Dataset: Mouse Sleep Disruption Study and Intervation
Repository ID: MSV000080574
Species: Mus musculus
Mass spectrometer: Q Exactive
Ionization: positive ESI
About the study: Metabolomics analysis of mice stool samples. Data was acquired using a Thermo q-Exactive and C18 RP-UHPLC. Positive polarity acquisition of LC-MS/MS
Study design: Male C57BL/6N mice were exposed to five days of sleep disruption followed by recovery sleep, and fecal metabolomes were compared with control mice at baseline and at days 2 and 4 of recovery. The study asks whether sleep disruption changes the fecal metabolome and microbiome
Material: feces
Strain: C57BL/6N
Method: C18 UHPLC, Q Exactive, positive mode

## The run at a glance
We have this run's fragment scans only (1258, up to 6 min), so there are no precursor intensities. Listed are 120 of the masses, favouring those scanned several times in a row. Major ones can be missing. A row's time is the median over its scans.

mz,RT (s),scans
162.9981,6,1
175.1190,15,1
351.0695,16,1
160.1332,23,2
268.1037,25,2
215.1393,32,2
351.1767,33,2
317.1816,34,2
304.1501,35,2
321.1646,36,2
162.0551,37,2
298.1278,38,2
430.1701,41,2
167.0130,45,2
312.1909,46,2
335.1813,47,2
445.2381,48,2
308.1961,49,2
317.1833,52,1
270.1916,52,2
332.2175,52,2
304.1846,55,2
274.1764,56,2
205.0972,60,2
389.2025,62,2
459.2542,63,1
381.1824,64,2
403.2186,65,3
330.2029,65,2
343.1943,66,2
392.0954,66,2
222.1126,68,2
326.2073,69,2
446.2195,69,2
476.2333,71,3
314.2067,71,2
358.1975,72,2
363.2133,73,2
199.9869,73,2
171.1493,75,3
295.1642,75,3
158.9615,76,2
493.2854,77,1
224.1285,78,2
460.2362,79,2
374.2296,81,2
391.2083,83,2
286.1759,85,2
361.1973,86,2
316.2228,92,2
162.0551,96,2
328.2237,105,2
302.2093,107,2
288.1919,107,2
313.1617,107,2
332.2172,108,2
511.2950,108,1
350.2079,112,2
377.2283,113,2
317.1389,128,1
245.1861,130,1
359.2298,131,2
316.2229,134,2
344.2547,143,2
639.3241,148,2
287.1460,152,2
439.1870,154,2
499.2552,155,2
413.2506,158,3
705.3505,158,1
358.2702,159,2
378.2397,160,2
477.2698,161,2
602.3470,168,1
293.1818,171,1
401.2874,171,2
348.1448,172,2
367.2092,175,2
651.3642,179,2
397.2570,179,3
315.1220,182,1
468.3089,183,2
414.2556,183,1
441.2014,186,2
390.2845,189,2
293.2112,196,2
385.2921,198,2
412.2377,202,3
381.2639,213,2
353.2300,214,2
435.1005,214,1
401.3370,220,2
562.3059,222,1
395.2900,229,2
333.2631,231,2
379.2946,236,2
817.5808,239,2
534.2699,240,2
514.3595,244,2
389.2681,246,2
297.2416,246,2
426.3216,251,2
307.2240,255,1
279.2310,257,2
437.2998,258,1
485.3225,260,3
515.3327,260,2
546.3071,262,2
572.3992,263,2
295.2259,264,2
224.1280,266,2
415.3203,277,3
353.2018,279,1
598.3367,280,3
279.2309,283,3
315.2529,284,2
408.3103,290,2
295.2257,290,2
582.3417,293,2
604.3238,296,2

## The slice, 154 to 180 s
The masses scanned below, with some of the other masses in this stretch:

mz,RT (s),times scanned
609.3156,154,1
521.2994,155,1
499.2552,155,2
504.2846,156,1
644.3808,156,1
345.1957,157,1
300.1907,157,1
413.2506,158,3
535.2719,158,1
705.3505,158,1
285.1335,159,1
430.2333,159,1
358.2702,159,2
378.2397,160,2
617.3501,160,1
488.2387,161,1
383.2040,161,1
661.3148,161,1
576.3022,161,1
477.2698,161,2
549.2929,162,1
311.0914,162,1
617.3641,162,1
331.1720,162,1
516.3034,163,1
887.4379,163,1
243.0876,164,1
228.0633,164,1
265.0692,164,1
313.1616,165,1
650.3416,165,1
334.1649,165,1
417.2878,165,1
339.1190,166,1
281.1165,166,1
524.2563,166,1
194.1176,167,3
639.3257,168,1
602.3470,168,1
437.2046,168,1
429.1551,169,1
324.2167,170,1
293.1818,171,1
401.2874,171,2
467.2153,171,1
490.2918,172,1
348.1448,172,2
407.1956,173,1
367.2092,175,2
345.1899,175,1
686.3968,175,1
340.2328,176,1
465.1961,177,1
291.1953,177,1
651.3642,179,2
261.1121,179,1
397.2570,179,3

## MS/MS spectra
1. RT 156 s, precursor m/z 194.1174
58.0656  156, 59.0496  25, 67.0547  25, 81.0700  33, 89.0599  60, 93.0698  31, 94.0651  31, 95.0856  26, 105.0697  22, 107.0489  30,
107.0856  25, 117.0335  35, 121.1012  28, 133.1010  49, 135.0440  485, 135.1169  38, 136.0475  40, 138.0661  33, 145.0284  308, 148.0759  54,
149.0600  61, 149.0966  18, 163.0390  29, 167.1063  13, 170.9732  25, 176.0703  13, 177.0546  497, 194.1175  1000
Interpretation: Ion formula probably C11H16NO2+.
Fragment ions:
  58.0656 C3H8N+
  59.0496 C3H7O+
  67.0547 C5H7+
  81.0700 C6H9+
  93.0698 C7H9+
  94.0651 C6H8N+
  95.0856 C7H11+ loss of C4H5NO2
  105.0697 C8H9+ loss of C3H7NO2
  107.0489 C7H7O+ loss of C4H9NO
  107.0856 C8H11+ loss of C3H5NO2
  117.0335 C8H5O+
  121.1012 C9H13+ loss of C2H3NO2
  133.1010 C10H13+ loss of CH3NO2
  135.0440 C8H7O2+ loss of C3H9N
  135.1169 C10H15+ loss of CHNO2
  148.0759 C9H10NO+ loss of C2H6O
  149.0600 C9H9O2+ loss of C2H7N
  194.1175 C11H16NO2+ precursor
Possible structures for C11H16NO2 [M]+ (probability):
  (4-carboxyphenyl)methyl-trimethylazanium, C[N+](C)(C)Cc1ccc(C(=O)O)cc1: 0.16
  other: 0.84

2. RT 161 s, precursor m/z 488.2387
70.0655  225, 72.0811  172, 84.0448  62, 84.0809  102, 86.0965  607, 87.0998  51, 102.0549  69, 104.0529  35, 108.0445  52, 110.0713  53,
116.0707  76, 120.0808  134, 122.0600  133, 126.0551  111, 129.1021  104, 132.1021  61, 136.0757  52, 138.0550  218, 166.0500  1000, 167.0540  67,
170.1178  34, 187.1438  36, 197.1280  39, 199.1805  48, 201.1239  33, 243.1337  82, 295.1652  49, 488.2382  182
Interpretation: Small ions: 120.0808 C8H10N+, 116.0707 C5H10NO2+, 102.0549 C4H8NO2+, 86.0965 C5H12N+, 84.0809 C5H10N+, 84.0448 C4H6NO+, 72.0811 C4H10N+, 70.0655 C4H8N+. Possible markers: 86.0965 (leucine or isoleucine immonium), 70.0655 (proline immonium). No formula scored well. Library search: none.

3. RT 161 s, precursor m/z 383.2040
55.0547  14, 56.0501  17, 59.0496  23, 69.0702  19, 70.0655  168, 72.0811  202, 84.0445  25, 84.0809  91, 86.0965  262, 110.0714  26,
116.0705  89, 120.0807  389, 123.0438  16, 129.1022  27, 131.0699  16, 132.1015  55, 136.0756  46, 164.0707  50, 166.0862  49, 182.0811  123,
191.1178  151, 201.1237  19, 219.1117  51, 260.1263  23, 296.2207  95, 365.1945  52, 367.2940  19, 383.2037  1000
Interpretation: Precursor loses H2O to 365.1945. Small ions: 120.0807 C8H10N+, 116.0705 C5H10NO2+, 86.0965 C5H12N+, 84.0809 C5H10N+, 84.0445 C4H6NO+, 72.0811 C4H10N+, 70.0655 C4H8N+, 59.0496 C3H7O+. Possible markers: 120.0807 (phenylalanine immonium), 86.0965 (leucine or isoleucine immonium), 84.0809 (lysine or pipecolate immonium). Candidate ion formulas, none certain: C15H31N2O9+ 0.11. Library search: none.

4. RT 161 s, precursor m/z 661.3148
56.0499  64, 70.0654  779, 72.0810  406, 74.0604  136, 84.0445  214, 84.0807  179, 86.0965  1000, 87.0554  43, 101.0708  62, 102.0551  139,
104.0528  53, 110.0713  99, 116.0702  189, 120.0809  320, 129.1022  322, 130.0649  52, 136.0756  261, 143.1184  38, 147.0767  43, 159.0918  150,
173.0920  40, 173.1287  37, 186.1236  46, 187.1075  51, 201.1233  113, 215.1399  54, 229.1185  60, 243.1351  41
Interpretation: Ion formula probably C30H42N10NaO6+. This ion alone may not settle the call.
Fragment ions:
  56.0499 C3H6N+
  70.0654 C4H8N+
  72.0810 C4H10N+
  74.0604 C3H8NO+
  84.0445 C4H6NO+
  84.0807 C5H10N+
  86.0965 C5H12N+
  87.0554 C3H7N2O+
  101.0708 C4H9N2O+
  102.0551 C4H8NO2+
  110.0713 C5H8N3+
  116.0702 C5H10NO2+
  120.0809 C8H10N+
  130.0649 C9H8N+
  136.0756 C8H10NO+
  147.0767 C5H11N2O3+
  159.0918 C10H11N2+
  186.1236 C8H16N3O2+
  187.1075 C8H15N2O3+
  201.1233 C9H17N2O3+

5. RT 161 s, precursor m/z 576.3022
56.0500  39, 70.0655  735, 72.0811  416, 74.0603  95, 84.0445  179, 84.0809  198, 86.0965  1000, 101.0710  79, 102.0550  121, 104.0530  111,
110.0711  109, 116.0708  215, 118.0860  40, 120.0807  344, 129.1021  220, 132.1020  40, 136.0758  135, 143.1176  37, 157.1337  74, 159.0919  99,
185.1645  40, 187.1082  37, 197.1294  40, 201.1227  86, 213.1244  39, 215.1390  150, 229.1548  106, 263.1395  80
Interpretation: Ion formula probably C28H42N5O8+. This ion alone may not settle the call.
Fragment ions:
  70.0655 C4H8N+
  72.0811 C4H10N+
  74.0603 C3H8NO+
  84.0445 C4H6NO+
  84.0809 C5H10N+
  86.0965 C5H12N+
  101.0710 C4H9N2O+
  102.0550 C4H8NO2+
  110.0711 C5H8N3+
  116.0708 C5H10NO2+
  120.0807 C8H10N+
  132.1020 C6H14NO2+
  136.0758 C8H10NO+
  157.1337 C8H17N2O+
  159.0919 C10H11N2+
  185.1645 C10H21N2O+
  197.1294 C10H17N2O2+
  201.1227 C9H17N2O3+
  215.1390 C10H19N2O3+
  229.1548 C11H21N2O3+
  263.1395 C14H19N2O3+

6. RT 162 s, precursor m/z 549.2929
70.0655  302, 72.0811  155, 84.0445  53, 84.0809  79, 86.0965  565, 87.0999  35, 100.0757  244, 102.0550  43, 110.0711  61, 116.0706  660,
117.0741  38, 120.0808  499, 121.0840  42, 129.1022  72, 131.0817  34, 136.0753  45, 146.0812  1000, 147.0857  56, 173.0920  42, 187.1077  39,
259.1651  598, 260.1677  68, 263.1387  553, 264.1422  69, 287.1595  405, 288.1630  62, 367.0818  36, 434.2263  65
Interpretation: C27H41N4O8+; most likely C27H40N4O8 as [M+H]+. No structure assigned.
Fragment ions:
  70.0655 C4H8N+
  72.0811 C4H10N+
  84.0445 C4H6NO+
  84.0809 C5H10N+
  86.0965 C5H12N+
  100.0757 C5H10NO+
  102.0550 C4H8NO2+
  110.0711 C5H8N3+
  116.0706 C5H10NO2+
  120.0808 C8H10N+
  136.0753 C8H10NO+
  146.0812 C6H12NO3+
  173.0920 C7H13N2O3+
  259.1651 C12H23N2O4+
  263.1387 C14H19N2O3+
  287.1595 C13H23N2O5+
  434.2263 C22H32N3O6+

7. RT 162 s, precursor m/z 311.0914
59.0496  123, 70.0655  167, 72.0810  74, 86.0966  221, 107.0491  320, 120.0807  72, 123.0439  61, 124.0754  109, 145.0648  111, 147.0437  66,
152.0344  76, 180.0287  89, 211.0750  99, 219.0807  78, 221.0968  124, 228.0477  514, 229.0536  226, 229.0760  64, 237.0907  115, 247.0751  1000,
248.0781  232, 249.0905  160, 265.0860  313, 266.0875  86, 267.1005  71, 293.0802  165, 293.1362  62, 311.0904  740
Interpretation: Precursor loses H2O to 293.0802, CH2O2 to 265.0860, CH2O2 + H2O to 247.0751, C2H2O3 to 237.0907. Small ions: 120.0807 C8H10N+, 86.0966 C5H12N+, 72.0810 C4H10N+, 70.0655 C4H8N+, 59.0496 C3H7O+. Possible markers: 86.0966 (leucine or isoleucine immonium), 70.0655 (proline immonium). No formula scored well. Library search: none.

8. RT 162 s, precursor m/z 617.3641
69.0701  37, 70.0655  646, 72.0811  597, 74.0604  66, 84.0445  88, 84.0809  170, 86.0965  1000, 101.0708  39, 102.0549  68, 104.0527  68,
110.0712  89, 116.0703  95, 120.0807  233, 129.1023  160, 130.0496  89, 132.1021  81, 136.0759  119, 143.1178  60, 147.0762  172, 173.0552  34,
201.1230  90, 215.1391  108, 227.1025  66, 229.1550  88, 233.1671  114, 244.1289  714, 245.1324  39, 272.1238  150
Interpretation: Ion formula C31H49N6O7+; adduct and structure open. Likely class: Polypeptides. A better scan would help confirm this.
Fragment ions:
  70.0655 C4H8N+
  72.0811 C4H10N+
  74.0604 C3H8NO+
  84.0445 C4H6NO+
  84.0809 C5H10N+
  86.0965 C5H12N+
  102.0549 C4H8NO2+
  110.0712 C5H8N3+
  116.0703 C5H10NO2+
  120.0807 C8H10N+
  130.0496 C5H8NO3+
  132.1021 C6H14NO2+
  136.0759 C8H10NO+
  143.1178 C7H15N2O+
  147.0762 C5H11N2O3+
  201.1230 C9H17N2O3+
  215.1391 C10H19N2O3+
  229.1550 C11H21N2O3+
  244.1289 C10H18N3O4+
  272.1238 C11H18N3O5+

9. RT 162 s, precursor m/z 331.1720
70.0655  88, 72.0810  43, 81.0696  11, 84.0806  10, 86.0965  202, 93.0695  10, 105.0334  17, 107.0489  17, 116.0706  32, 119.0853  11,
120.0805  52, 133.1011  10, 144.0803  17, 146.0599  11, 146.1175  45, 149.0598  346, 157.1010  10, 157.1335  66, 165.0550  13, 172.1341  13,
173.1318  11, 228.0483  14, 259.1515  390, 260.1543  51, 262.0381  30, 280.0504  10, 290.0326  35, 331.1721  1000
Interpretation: Small ions: 120.0805 C8H10N+, 116.0706 C5H10NO2+, 86.0965 C5H12N+, 72.0810 C4H10N+, 70.0655 C4H8N+. Possible markers: 86.0965 (leucine or isoleucine immonium), 70.0655 (proline immonium). No formula scored well. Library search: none.

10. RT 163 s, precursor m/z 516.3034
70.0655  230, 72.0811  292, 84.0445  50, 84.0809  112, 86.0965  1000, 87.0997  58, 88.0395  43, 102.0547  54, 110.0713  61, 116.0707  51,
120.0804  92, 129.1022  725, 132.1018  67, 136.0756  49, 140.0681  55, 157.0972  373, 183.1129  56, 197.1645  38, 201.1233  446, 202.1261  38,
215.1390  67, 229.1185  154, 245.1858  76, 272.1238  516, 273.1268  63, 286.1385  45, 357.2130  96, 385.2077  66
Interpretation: C23H42N5O8+; most likely C23H41N5O8 as [M+H]+. No structure assigned.
Fragment ions:
  70.0655 C4H8N+
  72.0811 C4H10N+
  84.0445 C4H6NO+
  84.0809 C5H10N+
  86.0965 C5H12N+
  88.0395 C3H6NO2+
  102.0547 C4H8NO2+
  110.0713 C5H8N3+
  116.0707 C5H10NO2+
  120.0804 C8H10N+
  132.1018 C6H14NO2+
  136.0756 C8H10NO+
  157.0972 C7H13N2O2+
  183.1129 C9H15N2O2+
  201.1233 C9H17N2O3+
  215.1390 C10H19N2O3+
  229.1185 C10H17N2O4+
  245.1858 C12H25N2O3+
  272.1238 C11H18N3O5+
  286.1385 C12H20N3O5+
  357.2130 C16H29N4O5+
  385.2077 C17H29N4O6+

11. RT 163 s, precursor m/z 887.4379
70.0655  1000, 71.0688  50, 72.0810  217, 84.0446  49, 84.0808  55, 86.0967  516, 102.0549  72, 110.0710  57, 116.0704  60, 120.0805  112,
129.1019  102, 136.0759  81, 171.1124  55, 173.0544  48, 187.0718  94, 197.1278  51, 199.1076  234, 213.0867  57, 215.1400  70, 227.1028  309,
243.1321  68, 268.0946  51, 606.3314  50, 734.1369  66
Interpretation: Small ions: 120.0805 C8H10N+, 116.0704 C5H10NO2+, 102.0549 C4H8NO2+, 86.0967 C5H12N+, 84.0808 C5H10N+, 72.0810 C4H10N+, 70.0655 C4H8N+. Possible markers: 86.0967 (leucine or isoleucine immonium), 70.0655 (proline immonium). No formula scored well. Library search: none.

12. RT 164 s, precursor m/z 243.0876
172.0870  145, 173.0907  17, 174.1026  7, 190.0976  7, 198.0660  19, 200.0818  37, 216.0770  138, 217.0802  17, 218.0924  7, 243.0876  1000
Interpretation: [M+H]+ of lumichrome (C12H10N4O2); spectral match. Cc1cc2nc3[nH]c(=O)[nH]c(=O)c3nc2cc1C.
Fragment ions:
  172.0870 C10H10N3+ loss of C2HNO2
  198.0660 C11H8N3O+ loss of CH3NO
  200.0818 C11H10N3O+ loss of HNCO
  216.0770 C11H10N3O2+ loss of HCN
  243.0876 C12H11N4O2+ precursor

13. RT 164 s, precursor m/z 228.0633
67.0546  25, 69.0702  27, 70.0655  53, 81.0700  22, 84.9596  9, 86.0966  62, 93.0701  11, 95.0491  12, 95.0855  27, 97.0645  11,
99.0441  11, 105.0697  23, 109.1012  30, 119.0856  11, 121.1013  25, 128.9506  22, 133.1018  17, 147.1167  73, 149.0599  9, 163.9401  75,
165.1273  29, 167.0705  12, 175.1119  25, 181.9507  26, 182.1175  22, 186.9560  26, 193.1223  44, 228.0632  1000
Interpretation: Likely iron adduct ion: FeC4H18N3O4+. A better scan would help confirm this.

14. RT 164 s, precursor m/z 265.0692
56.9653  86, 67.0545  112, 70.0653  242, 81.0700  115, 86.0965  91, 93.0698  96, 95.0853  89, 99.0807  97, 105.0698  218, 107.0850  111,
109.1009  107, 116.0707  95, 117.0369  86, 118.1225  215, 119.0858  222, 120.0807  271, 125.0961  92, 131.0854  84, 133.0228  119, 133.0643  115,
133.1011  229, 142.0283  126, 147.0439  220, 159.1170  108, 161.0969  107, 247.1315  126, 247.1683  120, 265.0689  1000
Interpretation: Comes out with scan 12, and together they fit one molecule, C12H10N4O2, as [M+H]+ there and [M+Na]+ here. Without that clue: Small ions: 131.0854 C10H11+, 119.0858 C9H11+, 116.0707 C5H10NO2+, 109.1009 C8H13+, 107.0850 C8H11+, 105.0698 C8H9+, 95.0853 C7H11+, 93.0698 C7H9+, 86.0965 C5H12N+, 81.0700 C6H9+, 70.0653 C4H8N+, 67.0545 C5H7+. Possible markers: 86.0965 (leucine or isoleucine immonium), 70.0653 (proline immonium). No formula scored well. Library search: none.

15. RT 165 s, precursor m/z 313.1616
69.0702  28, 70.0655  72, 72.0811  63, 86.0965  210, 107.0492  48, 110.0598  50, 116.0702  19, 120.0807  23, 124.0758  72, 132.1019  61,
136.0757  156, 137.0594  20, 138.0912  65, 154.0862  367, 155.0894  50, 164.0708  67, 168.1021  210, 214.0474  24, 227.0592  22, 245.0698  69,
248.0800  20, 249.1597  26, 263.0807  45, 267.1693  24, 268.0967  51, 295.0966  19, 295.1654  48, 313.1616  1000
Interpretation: Small ions: 120.0807 C8H10N+, 116.0702 C5H10NO2+, 86.0965 C5H12N+, 72.0811 C4H10N+, 70.0655 C4H8N+, 69.0702 C5H9+. Possible markers: 86.0965 (leucine or isoleucine immonium), 70.0655 (proline immonium). No formula scored well. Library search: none.

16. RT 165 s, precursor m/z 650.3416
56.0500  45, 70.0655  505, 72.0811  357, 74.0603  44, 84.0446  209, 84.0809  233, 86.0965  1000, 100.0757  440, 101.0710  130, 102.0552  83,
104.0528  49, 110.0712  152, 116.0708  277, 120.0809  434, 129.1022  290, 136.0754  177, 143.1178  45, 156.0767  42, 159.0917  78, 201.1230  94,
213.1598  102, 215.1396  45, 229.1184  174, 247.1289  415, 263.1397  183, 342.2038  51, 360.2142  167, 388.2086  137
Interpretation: Ion formula probably C31H48N5O10+. A better scan would help confirm this.
Fragment ions:
  56.0500 C3H6N+
  70.0655 C4H8N+
  72.0811 C4H10N+
  74.0603 C3H8NO+
  84.0446 C4H6NO+
  84.0809 C5H10N+
  86.0965 C5H12N+
  100.0757 C5H10NO+
  101.0710 C4H9N2O+
  102.0552 C4H8NO2+
  110.0712 C5H8N3+
  116.0708 C5H10NO2+
  120.0809 C8H10N+
  136.0754 C8H10NO+
  143.1178 C7H15N2O+
  156.0767 C6H10N3O2+
  159.0917 C10H11N2+
  201.1230 C9H17N2O3+
  213.1598 C11H21N2O2+
  215.1396 C10H19N2O3+
  229.1184 C10H17N2O4+
  247.1289 C10H19N2O5+
  263.1397 C14H19N2O3+
  388.2086 C17H30N3O7+

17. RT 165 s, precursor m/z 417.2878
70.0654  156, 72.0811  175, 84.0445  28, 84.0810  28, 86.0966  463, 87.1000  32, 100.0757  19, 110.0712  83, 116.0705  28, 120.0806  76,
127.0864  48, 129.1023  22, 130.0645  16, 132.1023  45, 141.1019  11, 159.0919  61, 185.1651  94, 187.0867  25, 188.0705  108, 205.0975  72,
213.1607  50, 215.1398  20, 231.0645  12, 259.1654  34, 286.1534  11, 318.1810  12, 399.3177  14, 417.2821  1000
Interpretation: Small ions: 120.0806 C8H10N+, 116.0705 C5H10NO2+, 86.0966 C5H12N+, 84.0810 C5H10N+, 84.0445 C4H6NO+, 72.0811 C4H10N+, 70.0654 C4H8N+. Possible markers: 120.0806 (phenylalanine immonium), 86.0966 (leucine or isoleucine immonium), 70.0654 (proline immonium). No formula scored well. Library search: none.

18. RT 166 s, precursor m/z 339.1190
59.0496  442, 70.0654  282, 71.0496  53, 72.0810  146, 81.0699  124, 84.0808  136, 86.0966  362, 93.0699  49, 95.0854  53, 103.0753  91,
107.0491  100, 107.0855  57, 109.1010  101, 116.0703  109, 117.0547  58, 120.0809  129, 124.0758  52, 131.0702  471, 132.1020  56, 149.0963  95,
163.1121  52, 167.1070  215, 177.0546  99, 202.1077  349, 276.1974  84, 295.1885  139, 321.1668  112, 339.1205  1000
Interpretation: Small ions: 120.0809 C8H10N+, 117.0547 C5H9O3+, 116.0703 C5H10NO2+, 109.1010 C8H13+, 107.0855 C8H11+, 95.0854 C7H11+, 93.0699 C7H9+, 86.0966 C5H12N+, 84.0808 C5H10N+, 81.0699 C6H9+, 72.0810 C4H10N+, 70.0654 C4H8N+, 59.0496 C3H7O+. Possible markers: 120.0809 (phenylalanine immonium), 86.0966 (leucine or isoleucine immonium), 84.0808 (lysine or pipecolate immonium). Candidate ion formulas, none certain: C15H19N2O7+ 0.12. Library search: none.

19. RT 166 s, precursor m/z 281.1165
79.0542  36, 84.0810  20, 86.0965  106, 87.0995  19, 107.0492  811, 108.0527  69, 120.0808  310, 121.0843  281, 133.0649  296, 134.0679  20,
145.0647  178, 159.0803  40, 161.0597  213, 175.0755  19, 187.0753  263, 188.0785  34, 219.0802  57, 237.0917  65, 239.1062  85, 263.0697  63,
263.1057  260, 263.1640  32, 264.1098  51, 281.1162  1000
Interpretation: Precursor loses H2O to 263.1057, C2H2O to 239.1062. Small ions: 120.0808 C8H10N+, 86.0965 C5H12N+. Possible markers: 120.0808 (phenylalanine immonium). No formula scored well. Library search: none.

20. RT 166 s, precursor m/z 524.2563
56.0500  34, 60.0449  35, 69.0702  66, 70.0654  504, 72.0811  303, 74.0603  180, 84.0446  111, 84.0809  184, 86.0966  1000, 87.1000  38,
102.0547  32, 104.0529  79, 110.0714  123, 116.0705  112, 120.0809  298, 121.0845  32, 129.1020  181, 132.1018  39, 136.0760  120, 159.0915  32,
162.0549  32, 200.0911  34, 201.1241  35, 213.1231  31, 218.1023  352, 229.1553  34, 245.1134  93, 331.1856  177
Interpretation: Small ions: 120.0809 C8H10N+, 116.0705 C5H10NO2+, 86.0966 C5H12N+, 84.0809 C5H10N+, 84.0446 C4H6NO+, 74.0603 C3H8NO+, 72.0811 C4H10N+, 70.0654 C4H8N+, 69.0702 C5H9+. Possible markers: 120.0809 (phenylalanine immonium), 86.0966 (leucine or isoleucine immonium), 84.0809 (lysine or pipecolate immonium). No formula scored well. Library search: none.

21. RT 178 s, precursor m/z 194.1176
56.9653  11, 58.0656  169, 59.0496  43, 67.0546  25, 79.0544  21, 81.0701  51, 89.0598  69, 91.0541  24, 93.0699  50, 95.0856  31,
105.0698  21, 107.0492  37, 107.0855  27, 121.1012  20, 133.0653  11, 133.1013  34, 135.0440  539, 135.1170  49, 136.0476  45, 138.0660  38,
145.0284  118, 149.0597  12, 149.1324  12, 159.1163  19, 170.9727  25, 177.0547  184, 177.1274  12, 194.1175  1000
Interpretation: Ion formula probably C11H16NO2+.
Fragment ions:
  58.0656 C3H8N+
  59.0496 C3H7O+
  67.0546 C5H7+
  81.0701 C6H9+
  91.0541 C7H7+
  93.0699 C7H9+
  95.0856 C7H11+ loss of C4H5NO2
  107.0492 C7H7O+ loss of C4H9NO
  107.0855 C8H11+ loss of C3H5NO2
  133.1013 C10H13+ loss of CH3NO2
  135.0440 C8H7O2+ loss of C3H9N
  135.1170 C10H15+ loss of CHNO2
  194.1175 C11H16NO2+ precursor
Possible structures for C11H16NO2 [M]+ (probability):
  (4-carboxyphenyl)methyl-trimethylazanium, C[N+](C)(C)Cc1ccc(C(=O)O)cc1: 0.16
  other: 0.84

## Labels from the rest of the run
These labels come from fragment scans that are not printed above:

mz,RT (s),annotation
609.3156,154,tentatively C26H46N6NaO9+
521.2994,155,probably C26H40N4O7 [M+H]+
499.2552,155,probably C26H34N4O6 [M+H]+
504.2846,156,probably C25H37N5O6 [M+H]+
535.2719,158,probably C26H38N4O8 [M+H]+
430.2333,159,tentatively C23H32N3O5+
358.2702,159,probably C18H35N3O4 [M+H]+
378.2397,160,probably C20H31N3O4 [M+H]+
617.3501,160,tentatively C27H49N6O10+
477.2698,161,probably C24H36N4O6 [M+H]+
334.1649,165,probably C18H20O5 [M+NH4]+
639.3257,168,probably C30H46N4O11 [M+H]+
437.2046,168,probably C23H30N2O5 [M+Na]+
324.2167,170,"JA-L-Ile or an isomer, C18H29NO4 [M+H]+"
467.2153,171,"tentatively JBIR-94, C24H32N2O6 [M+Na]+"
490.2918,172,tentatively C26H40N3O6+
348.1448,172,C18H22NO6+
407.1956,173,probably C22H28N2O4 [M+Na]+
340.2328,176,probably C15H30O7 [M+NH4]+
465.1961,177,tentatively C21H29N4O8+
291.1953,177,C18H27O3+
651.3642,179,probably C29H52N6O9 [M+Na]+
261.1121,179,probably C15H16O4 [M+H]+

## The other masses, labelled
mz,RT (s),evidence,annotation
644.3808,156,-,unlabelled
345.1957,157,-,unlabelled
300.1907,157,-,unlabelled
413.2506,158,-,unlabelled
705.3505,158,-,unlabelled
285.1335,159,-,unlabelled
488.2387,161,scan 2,unlabelled
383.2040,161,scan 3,unlabelled
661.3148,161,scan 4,tentatively C30H42N10NaO6+
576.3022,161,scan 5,tentatively C28H42N5O8+
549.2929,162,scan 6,probably C27H40N4O8 [M+H]+
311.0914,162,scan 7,unlabelled
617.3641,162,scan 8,probably C31H49N6O7+
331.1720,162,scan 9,unlabelled
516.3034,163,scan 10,probably C23H41N5O8 [M+H]+
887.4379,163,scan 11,unlabelled
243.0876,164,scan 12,"putatively lumichrome, C12H10N4O2 [M+H]+"
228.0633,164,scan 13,probably an iron adduct ion
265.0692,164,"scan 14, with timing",probably [M+Na]+ of the molecule that gives 243.0876 (putatively lumichrome)
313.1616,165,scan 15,unlabelled
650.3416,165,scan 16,tentatively C31H48N5O10+
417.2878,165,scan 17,unlabelled
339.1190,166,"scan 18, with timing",probably [M+Na]+ of the molecule that gives 334.1649 (C18H20O5)
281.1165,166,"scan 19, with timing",probably [M+H-2H2O]+ of the molecule that gives 334.1649 (C18H20O5)
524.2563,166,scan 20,unlabelled
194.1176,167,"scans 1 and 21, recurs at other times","tentatively C11H16NO2+ (perhaps background, or a peak's tail)"
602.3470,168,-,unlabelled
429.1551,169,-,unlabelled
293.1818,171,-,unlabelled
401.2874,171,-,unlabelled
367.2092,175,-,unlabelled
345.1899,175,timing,probably [M+Na]+ of the molecule that gives 340.2328 (C15H30O7)
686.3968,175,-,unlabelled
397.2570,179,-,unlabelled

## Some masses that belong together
- At 164 s, 2 masses probably come from one molecule, putatively lumichrome (C12H10N4O2): 243.0876 [M+H]+ and 265.0692 [M+Na]+.
- At 165 s, 3 masses probably come from one molecule, C18H20O5: 334.1649 [M+NH4]+, 339.1190 [M+Na]+ and 281.1165 [M+H-2H2O]+.
- At 176 s, 2 masses probably come from one molecule, C15H30O7: 340.2328 [M+NH4]+ and 345.1899 [M+Na]+.